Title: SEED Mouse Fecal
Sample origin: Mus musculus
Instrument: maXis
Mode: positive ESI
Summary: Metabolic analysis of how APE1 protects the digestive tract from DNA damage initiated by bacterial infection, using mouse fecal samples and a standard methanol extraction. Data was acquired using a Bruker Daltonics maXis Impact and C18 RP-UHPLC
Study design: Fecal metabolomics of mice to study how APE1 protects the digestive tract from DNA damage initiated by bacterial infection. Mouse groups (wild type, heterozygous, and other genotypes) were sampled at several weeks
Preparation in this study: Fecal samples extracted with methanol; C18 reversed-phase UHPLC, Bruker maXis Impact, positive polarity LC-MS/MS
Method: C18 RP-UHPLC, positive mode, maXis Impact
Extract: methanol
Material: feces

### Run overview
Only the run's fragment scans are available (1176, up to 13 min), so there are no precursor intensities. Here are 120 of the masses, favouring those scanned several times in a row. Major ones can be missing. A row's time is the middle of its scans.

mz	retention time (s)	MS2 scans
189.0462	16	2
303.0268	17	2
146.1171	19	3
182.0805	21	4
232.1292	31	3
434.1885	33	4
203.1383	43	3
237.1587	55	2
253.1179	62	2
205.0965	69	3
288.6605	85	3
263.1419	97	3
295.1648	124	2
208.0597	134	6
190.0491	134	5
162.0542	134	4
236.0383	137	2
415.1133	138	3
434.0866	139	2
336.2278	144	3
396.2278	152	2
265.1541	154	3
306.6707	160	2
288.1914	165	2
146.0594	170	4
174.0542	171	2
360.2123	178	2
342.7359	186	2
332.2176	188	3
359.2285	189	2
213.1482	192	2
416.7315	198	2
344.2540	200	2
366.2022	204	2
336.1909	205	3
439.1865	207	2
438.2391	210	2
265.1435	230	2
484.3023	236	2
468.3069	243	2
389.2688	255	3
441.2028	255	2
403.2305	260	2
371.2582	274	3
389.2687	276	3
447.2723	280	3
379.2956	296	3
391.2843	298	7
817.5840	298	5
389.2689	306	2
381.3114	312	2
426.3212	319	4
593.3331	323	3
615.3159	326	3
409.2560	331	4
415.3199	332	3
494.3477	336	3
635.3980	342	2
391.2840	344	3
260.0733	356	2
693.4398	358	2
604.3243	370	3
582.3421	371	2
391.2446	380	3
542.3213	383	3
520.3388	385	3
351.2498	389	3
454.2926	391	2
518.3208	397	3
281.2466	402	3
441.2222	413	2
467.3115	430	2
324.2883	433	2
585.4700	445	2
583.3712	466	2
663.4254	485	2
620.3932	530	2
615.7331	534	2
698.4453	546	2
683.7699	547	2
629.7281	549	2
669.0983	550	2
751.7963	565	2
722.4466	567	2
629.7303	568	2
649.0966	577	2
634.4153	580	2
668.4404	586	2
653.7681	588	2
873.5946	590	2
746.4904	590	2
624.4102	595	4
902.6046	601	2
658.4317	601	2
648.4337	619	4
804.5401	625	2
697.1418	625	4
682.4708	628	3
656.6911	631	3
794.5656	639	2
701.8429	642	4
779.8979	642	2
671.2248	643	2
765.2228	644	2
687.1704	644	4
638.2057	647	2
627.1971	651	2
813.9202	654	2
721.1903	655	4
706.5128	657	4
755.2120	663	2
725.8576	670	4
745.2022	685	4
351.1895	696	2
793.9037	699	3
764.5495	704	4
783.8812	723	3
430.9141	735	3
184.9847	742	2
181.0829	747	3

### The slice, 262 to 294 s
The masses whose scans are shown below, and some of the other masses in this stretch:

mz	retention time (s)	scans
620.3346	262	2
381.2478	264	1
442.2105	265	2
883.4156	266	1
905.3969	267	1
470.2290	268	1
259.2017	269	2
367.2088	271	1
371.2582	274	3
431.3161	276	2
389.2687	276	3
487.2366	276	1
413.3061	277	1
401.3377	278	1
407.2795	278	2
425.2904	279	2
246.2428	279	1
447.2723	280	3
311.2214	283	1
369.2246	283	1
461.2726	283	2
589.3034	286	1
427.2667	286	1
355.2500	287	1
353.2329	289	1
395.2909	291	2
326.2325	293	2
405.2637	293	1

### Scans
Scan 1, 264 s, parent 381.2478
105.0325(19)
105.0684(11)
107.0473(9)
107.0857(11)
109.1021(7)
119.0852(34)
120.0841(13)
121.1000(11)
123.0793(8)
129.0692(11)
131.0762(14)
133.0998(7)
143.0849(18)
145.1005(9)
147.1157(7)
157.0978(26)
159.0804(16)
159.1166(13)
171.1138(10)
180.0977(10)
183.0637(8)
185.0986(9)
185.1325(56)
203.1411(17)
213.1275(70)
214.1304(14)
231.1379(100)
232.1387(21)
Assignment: Best ion formula, uncertain: C18H37O8+. Another ion of the same compound would help confirm this. Much of the strong signal is not assigned to this ion.

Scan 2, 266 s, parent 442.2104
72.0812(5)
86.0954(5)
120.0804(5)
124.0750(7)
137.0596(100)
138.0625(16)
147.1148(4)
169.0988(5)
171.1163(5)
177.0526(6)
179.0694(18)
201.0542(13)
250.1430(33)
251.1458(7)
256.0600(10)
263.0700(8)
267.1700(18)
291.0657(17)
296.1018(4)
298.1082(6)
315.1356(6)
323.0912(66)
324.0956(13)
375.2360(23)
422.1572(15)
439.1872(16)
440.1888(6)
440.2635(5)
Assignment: Fragments with one fitting formula: 171.1163 C13H15+, 120.0804 C8H10N+. Formula: undetermined. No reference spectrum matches.

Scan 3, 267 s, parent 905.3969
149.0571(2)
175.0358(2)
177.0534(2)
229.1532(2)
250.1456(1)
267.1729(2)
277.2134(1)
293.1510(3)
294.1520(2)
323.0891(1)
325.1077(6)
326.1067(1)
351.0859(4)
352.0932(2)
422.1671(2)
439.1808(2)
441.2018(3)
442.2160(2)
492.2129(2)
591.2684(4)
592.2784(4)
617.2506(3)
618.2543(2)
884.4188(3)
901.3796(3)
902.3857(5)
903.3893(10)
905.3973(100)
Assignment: Formula: undetermined. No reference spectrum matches.

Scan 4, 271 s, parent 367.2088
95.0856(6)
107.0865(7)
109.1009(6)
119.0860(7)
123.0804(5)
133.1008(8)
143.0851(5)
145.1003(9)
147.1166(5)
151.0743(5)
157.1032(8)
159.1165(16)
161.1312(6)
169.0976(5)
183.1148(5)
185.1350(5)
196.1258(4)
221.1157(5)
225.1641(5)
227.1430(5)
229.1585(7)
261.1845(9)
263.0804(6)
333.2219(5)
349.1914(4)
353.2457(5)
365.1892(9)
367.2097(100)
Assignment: Best ion formula, uncertain: C20H31O6+. A better scan would help confirm this. (p = 0.61).
Annotated peaks: 367.2097 = C20H31O6+ precursor | 261.1845 = C17H25O2+ (C3H6O4 lost) | 229.1585 = C16H21O+ (C4H10O5 lost) | 225.1641 = C17H21+ | 221.1157 = C13H17O3+ (C7H14O3 lost) | 183.1148 = C14H15+ | 161.1312 = C12H17+ | 159.1165 = C12H15+ | 151.0743 = C9H11O2+ | 147.1166 = C11H15+ | 145.1003 = C11H13+ | 143.0851 = C11H11+ | 133.1008 = C10H13+ | 123.0804 = C8H11O+ | 119.0860 = C9H11+ | 109.1009 = C8H13+ | 95.0856 = C7H11+

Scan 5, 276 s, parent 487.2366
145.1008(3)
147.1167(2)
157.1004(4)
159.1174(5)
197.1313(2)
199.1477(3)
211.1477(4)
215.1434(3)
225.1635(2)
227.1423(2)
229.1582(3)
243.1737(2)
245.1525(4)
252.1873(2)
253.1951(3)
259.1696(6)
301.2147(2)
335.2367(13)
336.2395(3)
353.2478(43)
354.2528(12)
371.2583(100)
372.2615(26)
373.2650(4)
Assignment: Best ion formula, uncertain: C24H39O8S+. (p = 0.77). Likely class: Steroids and steroid derivatives.
Annotated peaks: 371.2583 = C21H39O3S+ (C3O5 lost) | 353.2478 = C21H37O2S+ (C3H2O6 lost) | 335.2367 = C21H35OS+ (C3H4O7 lost) | 259.1696 = C17H23O2+
Chance of each structure for C24H38O8S [M+H]+: CC(CCC(=O)O)C1CCC2C3C(OS(=O)(=O)O)CC4CC(=O)CCC4(C)C3CC(O)C12C, p=0.22 | CC(CCC(=O)O)C1CCC2C3C(O)C=C4CC(OS(=O)(=O)O)CCC4(C)C3CC(O)C12C (in silico), p=0.03 | none of these, p=0.75

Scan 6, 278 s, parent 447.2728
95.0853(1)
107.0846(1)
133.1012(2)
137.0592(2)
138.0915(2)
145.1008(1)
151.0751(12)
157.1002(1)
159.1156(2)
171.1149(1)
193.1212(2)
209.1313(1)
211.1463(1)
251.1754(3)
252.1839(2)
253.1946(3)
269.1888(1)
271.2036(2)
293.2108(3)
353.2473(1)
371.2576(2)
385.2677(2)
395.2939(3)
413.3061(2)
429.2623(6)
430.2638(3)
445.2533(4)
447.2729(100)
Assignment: C24H40NaO6+; most likely C24H40O6 as [M+Na]+. No structure assigned. (p = 0.83). Likely class: Steroids and steroid derivatives. Another ion of the same compound would help confirm this.
Annotated peaks: 447.2729 = C24H40NaO6+ precursor | 429.2623 = C24H38NaO5+ (H2O lost) | 385.2677 = C23H38NaO3+ (CH2O3 lost) | 371.2576 = C24H35O3+ | 353.2473 = C24H33O2+ | 293.2108 = C18H29O3+ (C6H11NaO3 lost) | 209.1313 = C16H17+ | 193.1212 = C12H17O2+ | 159.1156 = C12H15+ | 157.1002 = C12H13+ | 151.0751 = C9H11O2+ | 145.1008 = C11H13+ | 137.0592 = C8H9O2+ | 133.1012 = C10H13+ | 107.0846 = C8H11+ | 95.0853 = C7H11+

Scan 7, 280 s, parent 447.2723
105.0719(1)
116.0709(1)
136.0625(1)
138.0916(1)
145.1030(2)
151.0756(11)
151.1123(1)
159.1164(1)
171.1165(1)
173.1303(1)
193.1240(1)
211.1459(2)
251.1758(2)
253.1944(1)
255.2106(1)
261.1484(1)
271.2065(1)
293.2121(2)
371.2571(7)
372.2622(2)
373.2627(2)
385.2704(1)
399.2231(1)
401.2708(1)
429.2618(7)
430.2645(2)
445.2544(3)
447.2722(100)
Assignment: Best ion formula, uncertain: C24H40NaO6+. Another ion of the same compound would help confirm this. (p = 0.65).
Annotated peaks: 447.2722 = C24H40NaO6+ precursor | 429.2618 = C24H38NaO5+ (H2O lost) | 385.2704 = C23H38NaO3+ (CH2O3 lost) | 371.2571 = C24H35O3+ | 261.1484 = C16H21O3+ | 255.2106 = C19H27+ | 171.1165 = C13H15+ | 159.1164 = C12H15+ | 151.0756 = C9H11O2+

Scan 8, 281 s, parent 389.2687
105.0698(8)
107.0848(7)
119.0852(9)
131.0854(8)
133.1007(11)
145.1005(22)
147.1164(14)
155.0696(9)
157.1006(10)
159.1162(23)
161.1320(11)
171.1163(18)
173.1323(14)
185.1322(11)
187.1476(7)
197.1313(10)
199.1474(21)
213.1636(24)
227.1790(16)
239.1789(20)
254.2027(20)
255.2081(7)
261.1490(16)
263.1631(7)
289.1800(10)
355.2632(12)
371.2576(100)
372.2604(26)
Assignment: Tentatively alpha-Phocaecholic acid, CC(CC(O)C(=O)O)C1CCC2C3C(O)CC4CC(O)CCC4(C)C3CC(O)C12C or a related isomer (C24H40O6, [M+H-2H2O]+). (p = 0.51). Likely class: Steroids and steroid derivatives.
Annotated peaks: 371.2576 = C24H35O3+ (H2O lost) | 289.1800 = C18H25O3+ (C6H12O lost) | 263.1631 = C16H23O3+ (C8H14O lost) | 261.1490 = C16H21O3+ (C8H16O lost) | 254.2027 = C19H26+• | 239.1789 = C18H23+ (C6H14O4 lost) | 227.1790 = C17H23+ (C7H14O4 lost) | 213.1636 = C16H21+ (C8H16O4 lost) | 199.1474 = C15H19+ (C9H18O4 lost) | 197.1313 = C15H17+ (C9H20O4 lost) | 187.1476 = C14H19+ | 185.1322 = C14H17+ | 173.1323 = C13H17+ | 171.1163 = C13H15+ | 161.1320 = C12H17+ | 159.1162 = C12H15+ | 157.1006 = C12H13+ | 155.0696 = C8H11O3+ | 147.1164 = C11H15+ | 145.1005 = C11H13+ | 133.1007 = C10H13+ | 131.0854 = C10H11+ | 119.0852 = C9H11+ | 107.0848 = C8H11+ | 105.0698 = C8H9+
Chance of each structure for C24H40O6 [M+H-2H2O]+: alpha-Phocaecholic acid, CC(CC(O)C(=O)O)C1CCC2C3C(O)CC4CC(O)CCC4(C)C3CC(O)C12C, p=0.25 | CC(CCC(=O)OO)C1CCC2C3C(O)CC4CC(O)CCC4(C)C3CC(O)C12C, p=0.24 | CC(CCC(=O)O)C1(O)CCC2C3C(O)CC4CC(O)CCC4(C)C3CC(O)C21C, p=0.05 | none of these, p=0.46

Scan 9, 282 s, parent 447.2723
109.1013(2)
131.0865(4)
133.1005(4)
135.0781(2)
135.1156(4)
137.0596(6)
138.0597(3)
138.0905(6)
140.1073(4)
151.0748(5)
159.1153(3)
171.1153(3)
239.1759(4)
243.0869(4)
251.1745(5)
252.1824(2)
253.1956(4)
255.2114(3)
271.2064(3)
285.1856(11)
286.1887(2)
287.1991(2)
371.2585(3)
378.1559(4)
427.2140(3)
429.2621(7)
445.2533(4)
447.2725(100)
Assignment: C24H40NaO6+; most likely C24H40O6 as [M+Na]+. No structure assigned. (p = 0.76). Likely class: Steroids and steroid derivatives. Another ion of the same compound would help confirm this.
Annotated peaks: 447.2725 = C24H40NaO6+ precursor | 429.2621 = C24H38NaO5+ (H2O lost) | 371.2585 = C24H35O3+ | 287.1991 = C19H27O2+ | 271.2064 = C19H27O+ | 255.2114 = C19H27+ | 243.0869 = C11H15O6+ | 171.1153 = C13H15+ | 159.1153 = C12H15+ | 151.0748 = C9H11O2+ | 137.0596 = C8H9O2+ | 135.1156 = C10H15+ | 135.0781 = C7H12NaO+ | 133.1005 = C10H13+ | 109.1013 = C8H13+

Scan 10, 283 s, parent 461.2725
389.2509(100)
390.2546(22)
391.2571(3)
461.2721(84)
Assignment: C21H42NaO9+; most likely C21H42O9 as [M+Na]+. No structure assigned. (p = 0.78).
Chance of each structure for C21H42O9 [M+Na]+: CC(O)COC(C)COC(C)COC(C)COC(C)COC(C)COCCC(=O)O, p=0.24 | CC(O)COC(C)COC(C)COC(C)COC(C)COC(C)COC(C)C(=O)O (in silico), p=0.11 | none of these, p=0.65

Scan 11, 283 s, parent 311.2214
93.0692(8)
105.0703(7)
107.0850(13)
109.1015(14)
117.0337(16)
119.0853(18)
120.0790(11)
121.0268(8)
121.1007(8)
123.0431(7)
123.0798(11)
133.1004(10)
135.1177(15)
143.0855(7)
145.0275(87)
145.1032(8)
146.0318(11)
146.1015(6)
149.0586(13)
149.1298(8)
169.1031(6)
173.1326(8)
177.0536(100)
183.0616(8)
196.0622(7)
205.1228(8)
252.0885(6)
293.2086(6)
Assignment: Fragments with one fitting formula: 133.1004 C10H13+, 121.1007 C9H13+, 119.0853 C9H11+, 109.1015 C8H13+, 107.0850 C8H11+, 105.0703 C8H9+, 93.0692 C7H9+. Formula: undetermined. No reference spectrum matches.

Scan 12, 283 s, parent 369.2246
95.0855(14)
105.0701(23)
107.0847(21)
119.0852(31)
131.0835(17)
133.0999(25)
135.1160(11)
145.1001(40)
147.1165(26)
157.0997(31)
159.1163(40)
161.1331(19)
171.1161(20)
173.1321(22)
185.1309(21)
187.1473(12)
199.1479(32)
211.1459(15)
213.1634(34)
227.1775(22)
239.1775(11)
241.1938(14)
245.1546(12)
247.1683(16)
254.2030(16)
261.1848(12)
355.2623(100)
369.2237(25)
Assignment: Best ion formula, uncertain: C20H33O6+. Another ion of the same compound would help confirm this. (p = 0.59).
Annotated peaks: 369.2237 = C20H33O6+ precursor | 261.1848 = C17H25O2+ (C3H8O4 lost) | 254.2030 = C19H26+• | 247.1683 = C16H23O2+ (C4H10O4 lost) | 241.1938 = C18H25+ | 239.1775 = C18H23+ | 227.1775 = C17H23+ | 199.1479 = C15H19+ | 187.1473 = C14H19+ (C6H14O6 lost) | 185.1309 = C14H17+ | 173.1321 = C13H17+ (C7H16O6 lost) | 171.1161 = C13H15+ | 159.1163 = C12H15+ | 157.0997 = C12H13+ | 147.1165 = C11H15+ | 145.1001 = C11H13+ | 135.1160 = C10H15+ | 133.0999 = C10H13+ | 119.0852 = C9H11+ | 107.0847 = C8H11+ | 105.0701 = C8H9+ | 95.0855 = C7H11+

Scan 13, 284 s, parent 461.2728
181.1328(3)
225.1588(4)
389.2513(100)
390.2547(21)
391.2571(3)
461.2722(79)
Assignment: C21H42NaO9+; most likely C21H42O9 as [M+Na]+. No structure assigned. (p = 0.78).
Chance of each structure for C21H42O9 [M+Na]+: CC(O)COC(C)COC(C)COC(C)COC(C)COC(C)COCCC(=O)O, p=0.24 | CC(O)COC(C)COC(C)COC(C)COC(C)COC(C)COC(C)C(=O)O (in silico), p=0.11 | none of these, p=0.65

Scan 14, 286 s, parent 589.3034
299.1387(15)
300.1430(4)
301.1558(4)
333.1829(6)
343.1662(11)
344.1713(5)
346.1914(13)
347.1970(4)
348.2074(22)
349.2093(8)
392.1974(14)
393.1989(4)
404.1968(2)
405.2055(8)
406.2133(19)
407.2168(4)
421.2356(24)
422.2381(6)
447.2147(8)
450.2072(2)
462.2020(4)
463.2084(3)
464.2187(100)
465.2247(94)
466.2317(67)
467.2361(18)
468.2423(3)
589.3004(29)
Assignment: C33H41N4O6+; most likely C33H40N4O6 as [M+H]+. No structure assigned. (p = 0.87). Likely class: Tetrapyrroles and derivatives.
Annotated peaks: 589.3004 = C33H41N4O6+ precursor | 466.2317 = C26H32N3O5+ (C7H9NO lost) | 465.2247 = C28H33O6+ (C5H8N4 lost) | 447.2147 = C28H31O5+ (C5H10N4O lost) | 405.2055 = C26H29O4+ (C7H12N4O2 lost) | 333.1829 = C23H25O2+ | 299.1387 = C17H19N2O3+
Chance of each structure for C33H40N4O6 [M+H]+: CC=C1C(=CC2=NC(=Cc3[nH]c(CC4NC(=O)C(CC)=C4C)c(C)c3CCC(=O)O)C(CCC(=O)O)=C2C)NC(=O)C1C (in silico), p=0.13 | none of these, p=0.87

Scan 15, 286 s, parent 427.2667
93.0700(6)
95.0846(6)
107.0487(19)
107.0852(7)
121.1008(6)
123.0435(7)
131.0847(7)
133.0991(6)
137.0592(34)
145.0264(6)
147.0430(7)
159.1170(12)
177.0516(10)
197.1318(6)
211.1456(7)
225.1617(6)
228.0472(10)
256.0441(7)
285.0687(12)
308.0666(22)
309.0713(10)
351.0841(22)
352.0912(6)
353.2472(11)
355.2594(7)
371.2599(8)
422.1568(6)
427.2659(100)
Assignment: Fragments with one fitting formula: 159.1170 C12H15+, 131.0847 C10H11+, 121.1008 C9H13+, 107.0852 C8H11+, 95.0846 C7H11+, 93.0700 C7H9+. Formula: undetermined. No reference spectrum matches.

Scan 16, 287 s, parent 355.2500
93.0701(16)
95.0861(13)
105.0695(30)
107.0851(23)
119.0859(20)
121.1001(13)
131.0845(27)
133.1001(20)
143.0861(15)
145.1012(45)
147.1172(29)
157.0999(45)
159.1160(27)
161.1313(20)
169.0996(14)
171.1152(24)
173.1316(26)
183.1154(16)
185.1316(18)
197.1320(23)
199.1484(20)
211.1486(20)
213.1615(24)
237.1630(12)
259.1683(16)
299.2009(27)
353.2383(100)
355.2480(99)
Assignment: Fragments with one fitting formula: 161.1313 C12H17+, 147.1172 C11H15+, 145.1012 C11H13+, 133.1001 C10H13+, 131.0845 C10H11+, 121.1001 C9H13+, 119.0859 C9H11+, 107.0851 C8H11+, 105.0695 C8H9+, 95.0861 C7H11+, 93.0701 C7H9+. Formula: undetermined. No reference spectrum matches.

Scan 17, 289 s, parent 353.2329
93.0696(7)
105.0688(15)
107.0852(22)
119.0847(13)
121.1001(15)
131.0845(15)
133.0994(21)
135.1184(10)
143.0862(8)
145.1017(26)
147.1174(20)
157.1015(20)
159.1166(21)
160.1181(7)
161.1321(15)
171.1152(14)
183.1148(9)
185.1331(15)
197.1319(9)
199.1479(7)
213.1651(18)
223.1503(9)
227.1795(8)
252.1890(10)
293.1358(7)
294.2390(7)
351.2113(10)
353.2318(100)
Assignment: Best ion formula, uncertain: C20H33O5+. (p = 0.78).
Annotated peaks: 353.2318 = C20H33O5+ precursor | 227.1795 = C17H23+ | 183.1148 = C14H15+ | 171.1152 = C13H15+ | 161.1321 = C12H17+ (C8H16O5 lost) | 159.1166 = C12H15+ (C8H18O5 lost) | 157.1015 = C12H13+ | 145.1017 = C11H13+ | 131.0845 = C10H11+ | 121.1001 = C9H13+ | 119.0847 = C9H11+ | 107.0852 = C8H11+ | 105.0688 = C8H9+ | 93.0696 = C7H9+

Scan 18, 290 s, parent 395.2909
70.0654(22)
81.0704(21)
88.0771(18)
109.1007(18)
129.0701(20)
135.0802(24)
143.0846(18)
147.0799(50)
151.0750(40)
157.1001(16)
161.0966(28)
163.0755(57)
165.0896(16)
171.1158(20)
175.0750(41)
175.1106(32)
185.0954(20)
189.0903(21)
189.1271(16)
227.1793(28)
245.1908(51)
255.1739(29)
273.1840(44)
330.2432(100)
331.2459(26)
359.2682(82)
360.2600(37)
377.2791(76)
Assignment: Best ion formula, uncertain: C22H39N2O4+. A better scan would help confirm this. (p = 0.84).
Annotated peaks: 377.2791 = C22H37N2O3+ (H2O lost) | 359.2682 = C22H35N2O2+ (2 H2O lost) | 330.2432 = C21H32NO2+ | 189.1271 = C13H17O+ | 189.0903 = C12H13O2+ | 185.0954 = C13H13O+ | 175.1106 = C12H15O+ | 175.0750 = C11H11O2+ | 171.1158 = C13H15+ | 165.0896 = C10H13O2+ | 163.0755 = C10H11O2+ | 157.1001 = C12H13+ | 151.0750 = C9H11O2+ | 147.0799 = C10H11O+ | 143.0846 = C11H11+ | 135.0802 = C9H11O+ | 129.0701 = C10H9+ | 109.1007 = C8H13+ | 81.0704 = C6H9+ | 70.0654 = C4H8N+

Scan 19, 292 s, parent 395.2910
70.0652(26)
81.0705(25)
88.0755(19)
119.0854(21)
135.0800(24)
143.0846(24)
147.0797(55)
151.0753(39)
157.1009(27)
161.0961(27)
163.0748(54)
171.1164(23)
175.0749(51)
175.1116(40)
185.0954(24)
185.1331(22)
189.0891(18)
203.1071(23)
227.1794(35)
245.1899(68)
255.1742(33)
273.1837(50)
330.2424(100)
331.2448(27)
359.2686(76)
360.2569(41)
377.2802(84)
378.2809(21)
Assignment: C22H39N2O4+; most likely C22H38N2O4 as [M+H]+. No structure assigned. A better scan would help confirm this. (p = 0.71).
Annotated peaks: 377.2802 = C22H37N2O3+ (H2O lost) | 359.2686 = C22H35N2O2+ (2 H2O lost) | 330.2424 = C21H32NO2+ | 245.1899 = C17H25O+ (C5H14N2O3 lost) | 203.1071 = C13H15O2+ | 189.0891 = C12H13O2+ | 185.0954 = C13H13O+ | 175.1116 = C12H15O+ | 175.0749 = C11H11O2+ | 171.1164 = C13H15+ | 163.0748 = C10H11O2+ | 161.0961 = C11H13O+ | 157.1009 = C12H13+ | 151.0753 = C9H11O2+ | 147.0797 = C10H11O+ | 143.0846 = C11H11+ | 135.0800 = C9H11O+ | 119.0854 = C9H11+ | 88.0755 = C4H10NO+ | 81.0705 = C6H9+ | 70.0652 = C4H8N+

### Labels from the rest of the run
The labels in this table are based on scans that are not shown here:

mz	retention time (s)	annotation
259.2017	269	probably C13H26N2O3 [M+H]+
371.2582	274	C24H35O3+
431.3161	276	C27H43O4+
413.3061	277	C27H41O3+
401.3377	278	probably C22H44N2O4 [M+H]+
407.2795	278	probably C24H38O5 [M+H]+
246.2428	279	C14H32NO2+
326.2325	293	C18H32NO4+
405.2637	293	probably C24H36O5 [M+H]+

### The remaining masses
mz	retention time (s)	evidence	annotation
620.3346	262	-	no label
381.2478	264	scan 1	tentatively C18H37O8+ (the spectrum may be mixed)
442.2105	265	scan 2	no label
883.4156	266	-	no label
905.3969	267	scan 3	no label
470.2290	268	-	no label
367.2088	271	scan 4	tentatively C20H31O6+
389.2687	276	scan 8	tentatively alpha-Phocaecholic acid or an isomer, C24H40O6 [M+H-2H2O]+
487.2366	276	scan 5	tentatively C24H39O8S+
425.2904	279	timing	probably [M+H]+ of the molecule that gives 389.2687 (tentatively alpha-Phocaecholic acid or an isomer)
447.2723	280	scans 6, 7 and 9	probably C24H40O6 [M+Na]+
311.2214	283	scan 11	no label
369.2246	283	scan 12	tentatively C20H33O6+
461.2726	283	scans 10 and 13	probably C21H42O9 [M+Na]+
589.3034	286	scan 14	probably C33H40N4O6 [M+H]+
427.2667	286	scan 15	no label
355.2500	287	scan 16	no label
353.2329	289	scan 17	tentatively C20H33O5+
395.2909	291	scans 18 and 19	probably C22H38N2O4 [M+H]+

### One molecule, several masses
- At 276 s, 2 masses probably come from one molecule, tentatively alpha-Phocaecholic acid or an isomer (C24H40O6): 389.2687 [M+H-2H2O]+ and 425.2904 [M+H]+.